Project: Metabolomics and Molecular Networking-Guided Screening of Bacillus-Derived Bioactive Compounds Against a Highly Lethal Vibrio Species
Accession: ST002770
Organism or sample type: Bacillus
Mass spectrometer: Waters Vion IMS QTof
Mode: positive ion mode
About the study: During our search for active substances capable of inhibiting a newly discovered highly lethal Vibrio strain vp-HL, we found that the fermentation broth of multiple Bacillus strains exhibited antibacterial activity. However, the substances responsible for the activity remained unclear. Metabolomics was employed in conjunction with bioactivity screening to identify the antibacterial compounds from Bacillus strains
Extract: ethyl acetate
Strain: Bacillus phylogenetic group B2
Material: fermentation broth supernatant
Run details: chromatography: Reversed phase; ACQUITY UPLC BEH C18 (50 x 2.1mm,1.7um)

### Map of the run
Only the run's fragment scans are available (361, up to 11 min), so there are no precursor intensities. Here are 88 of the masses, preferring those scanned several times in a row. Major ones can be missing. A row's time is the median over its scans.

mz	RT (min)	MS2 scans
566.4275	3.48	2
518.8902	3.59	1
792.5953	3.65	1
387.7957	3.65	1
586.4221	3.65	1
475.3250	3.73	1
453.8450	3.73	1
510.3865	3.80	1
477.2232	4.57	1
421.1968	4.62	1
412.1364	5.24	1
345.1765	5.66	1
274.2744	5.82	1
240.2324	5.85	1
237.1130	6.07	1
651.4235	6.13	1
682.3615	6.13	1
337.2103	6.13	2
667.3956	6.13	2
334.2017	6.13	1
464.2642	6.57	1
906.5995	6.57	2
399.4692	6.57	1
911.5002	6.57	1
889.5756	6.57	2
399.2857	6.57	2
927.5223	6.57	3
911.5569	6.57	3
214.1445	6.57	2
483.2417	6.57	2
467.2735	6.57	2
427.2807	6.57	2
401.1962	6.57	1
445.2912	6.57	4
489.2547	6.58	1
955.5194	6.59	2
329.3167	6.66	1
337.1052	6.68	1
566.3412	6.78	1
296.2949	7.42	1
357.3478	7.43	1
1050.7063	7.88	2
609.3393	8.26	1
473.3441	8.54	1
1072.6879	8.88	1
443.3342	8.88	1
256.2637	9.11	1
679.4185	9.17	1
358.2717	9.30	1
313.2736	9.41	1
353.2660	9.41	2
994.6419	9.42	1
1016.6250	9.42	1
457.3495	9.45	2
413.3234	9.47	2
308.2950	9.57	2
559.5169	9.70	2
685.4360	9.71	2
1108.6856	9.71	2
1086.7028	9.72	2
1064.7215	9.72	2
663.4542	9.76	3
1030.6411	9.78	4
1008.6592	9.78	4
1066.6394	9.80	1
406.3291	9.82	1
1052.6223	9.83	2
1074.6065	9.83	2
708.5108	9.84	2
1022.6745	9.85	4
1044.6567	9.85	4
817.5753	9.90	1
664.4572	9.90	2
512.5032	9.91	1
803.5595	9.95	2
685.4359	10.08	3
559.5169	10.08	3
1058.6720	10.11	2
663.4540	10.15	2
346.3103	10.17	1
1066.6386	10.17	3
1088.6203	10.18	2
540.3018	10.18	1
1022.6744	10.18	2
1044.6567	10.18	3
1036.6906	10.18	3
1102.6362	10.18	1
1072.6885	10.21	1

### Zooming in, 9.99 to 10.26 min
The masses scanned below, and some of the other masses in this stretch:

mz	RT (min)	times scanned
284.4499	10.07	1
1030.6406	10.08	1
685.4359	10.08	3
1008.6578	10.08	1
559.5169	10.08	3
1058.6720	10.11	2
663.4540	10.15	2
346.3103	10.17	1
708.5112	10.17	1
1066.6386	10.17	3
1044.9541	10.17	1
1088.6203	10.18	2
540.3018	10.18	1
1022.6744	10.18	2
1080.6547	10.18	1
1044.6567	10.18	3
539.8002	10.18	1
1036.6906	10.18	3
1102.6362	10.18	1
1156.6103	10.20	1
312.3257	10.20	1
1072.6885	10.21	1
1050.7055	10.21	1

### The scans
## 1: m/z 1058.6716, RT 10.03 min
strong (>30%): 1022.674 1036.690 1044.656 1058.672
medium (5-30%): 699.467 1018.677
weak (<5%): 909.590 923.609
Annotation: Likely formula C53H93N7O13 ([M+Na]+, ion C53H93N7NaO13+). Confidence 0.80. Likely class: Peptidomimetics.
Structure candidates for C53H93N7O13 [M+Na]+, most likely first: Surfactin C, CC(C)CCCCCCCCCC1CC(O)=NC(CCC(=O)O)C(O)=NC(CC(C)C)C(O)=NC(CC(C)C)C(O)=NC(C(C)C)C(O)=NC(CC(=O)O)C(O)=NC(CC(C)C)C(O)=NC(CC(C)C)C(=O)O1, p=0.09; CC(C)CCCCCCCCCCC1OC(=O)C(CC(C)C)NC(=O)C(CC(C)C)NC(=O)C(CC(=O)O)NC(=O)C(C(C)C)NC(=O)C(CC(C)C)NC(=O)C(CC(C)C)NC(=O)C(CCC(=O)O)NC1=O, p=0.04; CCC(C)CCCCCCC1CC(=O)NC(CCC(=O)OC)C(=O)NC(CC(C)C)C(=O)NC(CC(C)C)C(=O)NC(C(C)C)C(=O)NC(CC(=O)OC)C(=O)NC(CC(C)C)C(=O)NC(CC(C)C)C(=O)O1, p=0.04; CCC(C)CCCCCCCCC1CC(O)=NC(CCC(=O)O)C(O)=NC(CC(C)C)C(O)=NC(CC(C)C)C(O)=NC(C(C)C)C(O)=NC(CC(=O)O)C(O)=NC(CC(C)C)C(O)=NC(CC(C)C)C(=O)O1, p=0.03; none of these, p=0.80
Assigned peaks: 1044.656: C52H91N7NaO13+ (CH2 lost); 1058.672: C53H93N7NaO13+ precursor

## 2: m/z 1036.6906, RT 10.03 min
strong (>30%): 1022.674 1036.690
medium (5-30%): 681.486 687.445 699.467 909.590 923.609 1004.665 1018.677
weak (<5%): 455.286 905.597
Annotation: Comes out with scan 1, and together they fit one molecule, C53H93N7O13, as [M+Na]+ there and [M+H]+ here. That would make the ion C53H94N7O13+.
Structure candidates for C53H93N7O13 [M+H]+, most likely first: Surfactin C, CC(C)CCCCCCCCCC1CC(O)=NC(CCC(=O)O)C(O)=NC(CC(C)C)C(O)=NC(CC(C)C)C(O)=NC(C(C)C)C(O)=NC(CC(=O)O)C(O)=NC(CC(C)C)C(O)=NC(CC(C)C)C(=O)O1, p=0.06; COC(=O)CC1NC(=O)C(C(C)C)NC(=O)C(CC(C)C)NC(=O)C(CC(C)C)NC(=O)C(CCC(=O)O)NC(=O)CC(CCCCCCCCC(C)C)OC(=O)C(CC(C)C)NC(=O)C(CC(C)C)NC1=O, p=0.05; CC(C)CCCCCCCCC1CC(=O)NC(CCC(=O)O)C(=O)NC(CC(C)C)C(=O)NC(CC(C)C)C(=O)NC(CC(C)C)C(=O)NC(CC(=O)O)C(=O)NC(CC(C)C)C(=O)NC(CC(C)C)C(=O)O1 (in silico), p=0.04; none of these, p=0.85
Assigned peaks: 1004.665: C52H90N7O12+ (CH4O lost); 1018.677: C53H92N7O12+ (H2O lost); 1022.674: C52H92N7O13+ (CH2 lost); 1036.690: C53H94N7O13+ precursor

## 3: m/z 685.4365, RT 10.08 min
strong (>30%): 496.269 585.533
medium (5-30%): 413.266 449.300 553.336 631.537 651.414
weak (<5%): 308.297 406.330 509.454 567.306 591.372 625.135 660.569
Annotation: [M+Na]+ of C42H63O4P; a weak lead is Tris(2,4-di-tert-butylphenyl)phosphate, CC(C)(C)c1ccc(OP(=O)(Oc2ccc(C(C)(C)C)cc2C(C)(C)C)Oc2ccc(C(C)(C)C)cc2C(C)(C)C)c(C(C)(C)C)c1 or something close to it. A better scan would help confirm this. Confidence 0.67.
Structure candidates for C42H63O4P [M+Na]+, most likely first: Tris(2,4-di-tert-butylphenyl)phosphate, CC(C)(C)c1ccc(OP(=O)(Oc2ccc(C(C)(C)C)cc2C(C)(C)C)Oc2ccc(C(C)(C)C)cc2C(C)(C)C)c(C(C)(C)C)c1, p=0.23; none of these, p=0.77
Assigned peaks: 496.269: C28H42NaO4P+•

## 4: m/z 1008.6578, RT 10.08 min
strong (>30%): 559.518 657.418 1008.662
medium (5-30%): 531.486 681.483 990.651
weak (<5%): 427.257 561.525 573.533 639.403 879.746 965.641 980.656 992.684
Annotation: Tentative composition C51H90N7O13+. Confidence 0.57. Likely class: Peptidomimetics.
Structure candidates for C51H89N7O13 [M+H]+, most likely first: Surfactin A, CC(C)CCCCCCCC1CC(=O)NC(CCC(=O)O)C(=O)NC(CC(C)C)C(=O)NC(CC(C)C)C(=O)NC(C(C)C)C(=O)NC(CC(=O)O)C(=O)NC(CC(C)C)C(=O)NC(CC(C)C)C(=O)O1, p=0.06; CCC(C)CCCCCCC1CC(=O)NC(CCC(=O)O)C(=O)NC(CC(C)C)C(=O)NC(CC(C)C)C(=O)NC(C(C)C)C(=O)NC(CC(=O)O)C(=O)NC(CC(C)C)C(=O)NC(CC(C)C)C(=O)O1, p=0.04; none of these, p=0.90
Assigned peaks: 990.651: C51H88N7O12+ (H2O lost); 1008.662: C51H90N7O13+ precursor

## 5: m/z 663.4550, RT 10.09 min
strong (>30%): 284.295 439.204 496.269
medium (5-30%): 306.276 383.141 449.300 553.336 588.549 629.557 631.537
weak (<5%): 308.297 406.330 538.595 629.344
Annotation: Elutes with scan 3, and the two masses fit one molecule, C42H63O4P, as [M+Na]+ there and [M+H]+ here. That would make the ion C42H64O4P+.

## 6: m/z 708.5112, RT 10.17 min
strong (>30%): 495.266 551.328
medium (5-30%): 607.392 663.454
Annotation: Formula candidates: C44H71NO4P+ 0.13. Losses from the precursor: C2H7N to 663.454.

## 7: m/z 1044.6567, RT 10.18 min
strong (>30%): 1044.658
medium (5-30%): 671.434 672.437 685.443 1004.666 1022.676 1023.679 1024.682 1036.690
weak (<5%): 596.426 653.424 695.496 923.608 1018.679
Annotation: Tentative composition C52H91N7NaO13+.

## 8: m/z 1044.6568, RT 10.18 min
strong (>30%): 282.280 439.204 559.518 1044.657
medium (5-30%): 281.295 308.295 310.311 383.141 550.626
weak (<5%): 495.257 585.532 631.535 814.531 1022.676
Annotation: Tentative composition C52H91N7NaO13+.

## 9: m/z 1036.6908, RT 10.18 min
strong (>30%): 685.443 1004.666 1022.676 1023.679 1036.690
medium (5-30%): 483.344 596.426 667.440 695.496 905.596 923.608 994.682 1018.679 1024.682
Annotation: Elutes with scan 1, and the two masses fit one molecule, C53H93N7O13, as [M+Na]+ there and [M+H]+ here. [M+H]+ of C53H93N7O13; a weak lead is COC(=O)CCC1NC(=O)CC(CCCCCCCCC(C)C)OC(=O)C(C(C)C)NC(=O)C(CC(C)C)NC(=O)C(CC(=O)OC)NC(=O)C(C(C)C)NC(=O)C(CC(C)C)NC(=O)C(CC(C)C)NC1=O or something close to it. Confidence 0.51. Likely class: Peptidomimetics.
Assigned peaks: 685.443: C39H61N2O8+; 994.682: C51H92N7O12+ (C2H2O lost); 1004.666: C52H90N7O12+ (CH4O lost); 1018.679: C53H92N7O12+ (H2O lost); 1022.676: C52H92N7O13+ (CH2 lost); 1023.679: C52H93N7O13+•; 1036.690: C53H94N7O13+ precursor

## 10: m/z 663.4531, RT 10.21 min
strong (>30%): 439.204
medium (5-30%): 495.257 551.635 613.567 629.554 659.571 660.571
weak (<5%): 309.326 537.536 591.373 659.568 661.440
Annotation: Elutes with scan 3, and the two masses fit one molecule, C42H63O4P, as [M+Na]+ there and [M+H]+ here. The ion is then C42H64O4P+.
Assigned peaks: 439.204: C26H32O4P+

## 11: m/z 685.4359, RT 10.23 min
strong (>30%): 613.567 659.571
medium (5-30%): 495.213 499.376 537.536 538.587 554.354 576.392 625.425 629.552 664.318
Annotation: Tentative composition C42H63NaO4P+. A better scan would help confirm this. Much of the strong signal is not assigned to this ion.

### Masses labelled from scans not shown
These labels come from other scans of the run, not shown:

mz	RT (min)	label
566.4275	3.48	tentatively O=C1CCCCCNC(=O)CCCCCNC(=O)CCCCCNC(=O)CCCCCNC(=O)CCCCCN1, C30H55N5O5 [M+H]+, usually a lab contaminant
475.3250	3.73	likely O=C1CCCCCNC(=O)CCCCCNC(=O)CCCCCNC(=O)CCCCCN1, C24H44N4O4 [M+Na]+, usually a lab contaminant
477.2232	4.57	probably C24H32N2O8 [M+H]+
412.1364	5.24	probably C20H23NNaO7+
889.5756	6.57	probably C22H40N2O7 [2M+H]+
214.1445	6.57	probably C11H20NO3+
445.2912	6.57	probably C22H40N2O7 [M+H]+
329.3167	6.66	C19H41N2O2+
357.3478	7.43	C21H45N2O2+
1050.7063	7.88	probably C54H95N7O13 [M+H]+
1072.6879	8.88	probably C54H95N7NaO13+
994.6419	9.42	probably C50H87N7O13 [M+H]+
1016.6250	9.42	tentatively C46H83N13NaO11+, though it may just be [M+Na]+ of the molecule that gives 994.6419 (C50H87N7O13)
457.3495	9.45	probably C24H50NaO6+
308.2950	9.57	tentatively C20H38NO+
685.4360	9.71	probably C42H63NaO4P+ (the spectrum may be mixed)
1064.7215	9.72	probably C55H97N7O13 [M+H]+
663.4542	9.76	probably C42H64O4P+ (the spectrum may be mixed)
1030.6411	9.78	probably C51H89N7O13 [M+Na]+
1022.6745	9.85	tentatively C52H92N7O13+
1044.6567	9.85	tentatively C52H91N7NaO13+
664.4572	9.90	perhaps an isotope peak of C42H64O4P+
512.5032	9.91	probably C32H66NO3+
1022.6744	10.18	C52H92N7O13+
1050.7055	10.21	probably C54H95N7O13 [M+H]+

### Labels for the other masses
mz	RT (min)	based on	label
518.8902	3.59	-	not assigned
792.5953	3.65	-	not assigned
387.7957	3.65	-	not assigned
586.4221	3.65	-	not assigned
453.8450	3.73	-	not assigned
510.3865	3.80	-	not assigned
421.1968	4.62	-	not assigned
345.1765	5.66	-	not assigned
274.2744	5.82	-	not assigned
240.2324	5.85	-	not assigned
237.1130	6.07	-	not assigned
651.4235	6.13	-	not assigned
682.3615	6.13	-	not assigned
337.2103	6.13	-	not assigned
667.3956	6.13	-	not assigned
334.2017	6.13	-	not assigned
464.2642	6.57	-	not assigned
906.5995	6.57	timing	probably [2M+NH4]+ of the molecule that gives 889.5756 (C22H40N2O7)
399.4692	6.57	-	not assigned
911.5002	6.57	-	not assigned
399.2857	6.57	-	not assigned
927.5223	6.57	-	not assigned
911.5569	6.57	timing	probably [2M+Na]+ of the molecule that gives 445.2912 (C22H40N2O7)
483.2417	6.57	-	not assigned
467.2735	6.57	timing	probably [M+Na]+ of the molecule that gives 445.2912 (C22H40N2O7)
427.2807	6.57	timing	probably [M+H-H2O]+ of the molecule that gives 445.2912 (C22H40N2O7)
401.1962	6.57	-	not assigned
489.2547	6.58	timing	probably [M+2Na-H]+ of the molecule that gives 445.2912 (C22H40N2O7)
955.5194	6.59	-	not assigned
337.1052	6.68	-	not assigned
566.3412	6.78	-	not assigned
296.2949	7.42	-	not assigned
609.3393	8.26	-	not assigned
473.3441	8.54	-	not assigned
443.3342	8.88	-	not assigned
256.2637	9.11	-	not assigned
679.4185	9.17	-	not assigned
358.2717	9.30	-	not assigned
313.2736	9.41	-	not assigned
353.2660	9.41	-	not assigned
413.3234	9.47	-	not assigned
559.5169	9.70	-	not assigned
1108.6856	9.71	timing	probably [M+2Na-H]+ of the molecule that gives 1064.7215 (C55H97N7O13)
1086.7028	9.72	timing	probably [M+Na]+ of the molecule that gives 1064.7215 (C55H97N7O13)
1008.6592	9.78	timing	probably [M+H]+ of the molecule that gives 1030.6411 (C51H89N7O13)
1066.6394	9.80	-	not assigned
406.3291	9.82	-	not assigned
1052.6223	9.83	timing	probably [M+2Na-H]+ of the molecule that gives 1030.6411 (C51H89N7O13)
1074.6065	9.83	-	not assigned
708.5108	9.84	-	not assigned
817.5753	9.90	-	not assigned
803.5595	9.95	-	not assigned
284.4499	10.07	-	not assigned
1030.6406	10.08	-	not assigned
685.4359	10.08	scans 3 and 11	tentatively Tris(2,4-di-tert-butylphenyl)phosphate or an isomer, C42H63O4P [M+Na]+, usually a lab contaminant
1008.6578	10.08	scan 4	tentatively C51H90N7O13+
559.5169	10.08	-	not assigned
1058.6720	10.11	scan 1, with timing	probably [M+Na]+ of the molecule that gives 1036.6906 (C53H93N7O13)
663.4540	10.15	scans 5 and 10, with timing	probably [M+H]+ of the molecule that gives 685.4359 (tentatively Tris(2,4-di-tert-butylphenyl)phosphate or an isomer), usually a lab contaminant
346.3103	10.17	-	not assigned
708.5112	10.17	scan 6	not assigned
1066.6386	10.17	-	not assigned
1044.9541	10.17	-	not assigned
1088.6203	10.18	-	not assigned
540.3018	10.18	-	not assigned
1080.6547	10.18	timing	probably [M+2Na-H]+ of the molecule that gives 1036.6906 (C53H93N7O13)
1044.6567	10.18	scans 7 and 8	tentatively C52H91N7NaO13+
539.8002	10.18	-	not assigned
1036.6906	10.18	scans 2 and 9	tentatively COC(=O)CCC1NC(=O)CC(CCCCCCCCC(C)C)OC(=O)C(C(C)C)NC(=O)C(CC(C)C)NC(=O)C(CC(=O)OC)NC(=O)C(C(C)C)NC(=O)C(CC(C)C)NC(=O)C(CC(C)C)NC1=O or an isomer, C53H93N7O13 [M+H]+
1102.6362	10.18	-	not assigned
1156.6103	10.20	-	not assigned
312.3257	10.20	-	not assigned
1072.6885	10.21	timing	probably [M+Na]+ of the molecule that gives 1050.7055 (C54H95N7O13)

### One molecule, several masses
- At 6.57 min, 2 masses probably come from one molecule, C22H40N2O7: 889.5756 [2M+H]+ and 906.5995 [2M+NH4]+.
- At 6.57 min, 5 masses probably come from one molecule, C22H40N2O7: 445.2912 [M+H]+, 467.2735 [M+Na]+, 427.2807 [M+H-H2O]+, 489.2547 [M+2Na-H]+ and 911.5569 [2M+Na]+.
- At 9.72 min, 3 masses probably come from one molecule, C55H97N7O13: 1064.7215 [M+H]+, 1086.7028 [M+Na]+ and 1108.6856 [M+2Na-H]+.
- At 9.78 min, 3 masses probably come from one molecule, C51H89N7O13: 1030.6411 [M+Na]+, 1008.6592 [M+H]+ and 1052.6223 [M+2Na-H]+.
- At 10.08 min, 2 masses probably come from one molecule, tentatively Tris(2,4-di-tert-butylphenyl)phosphate or an isomer (C42H63O4P), usually a lab contaminant: 685.4359 [M+Na]+ and 663.4540 [M+H]+.
- At 10.18 min, 3 masses probably come from one molecule, tentatively COC(=O)CCC1NC(=O)CC(CCCCCCCCC(C)C)OC(=O)C(C(C)C)NC(=O)C(CC(C)C)NC(=O)C(CC(=O)OC)NC(=O)C(C(C)C)NC(=O)C(CC(C)C)NC(=O)C(CC(C)C)NC1=O or an isomer (C53H93N7O13): 1036.6906 [M+H]+, 1058.6720 [M+Na]+ and 1080.6547 [M+2Na-H]+.
- At 10.21 min, 2 masses probably come from one molecule, C54H95N7O13: 1050.7055 [M+H]+ and 1072.6885 [M+Na]+.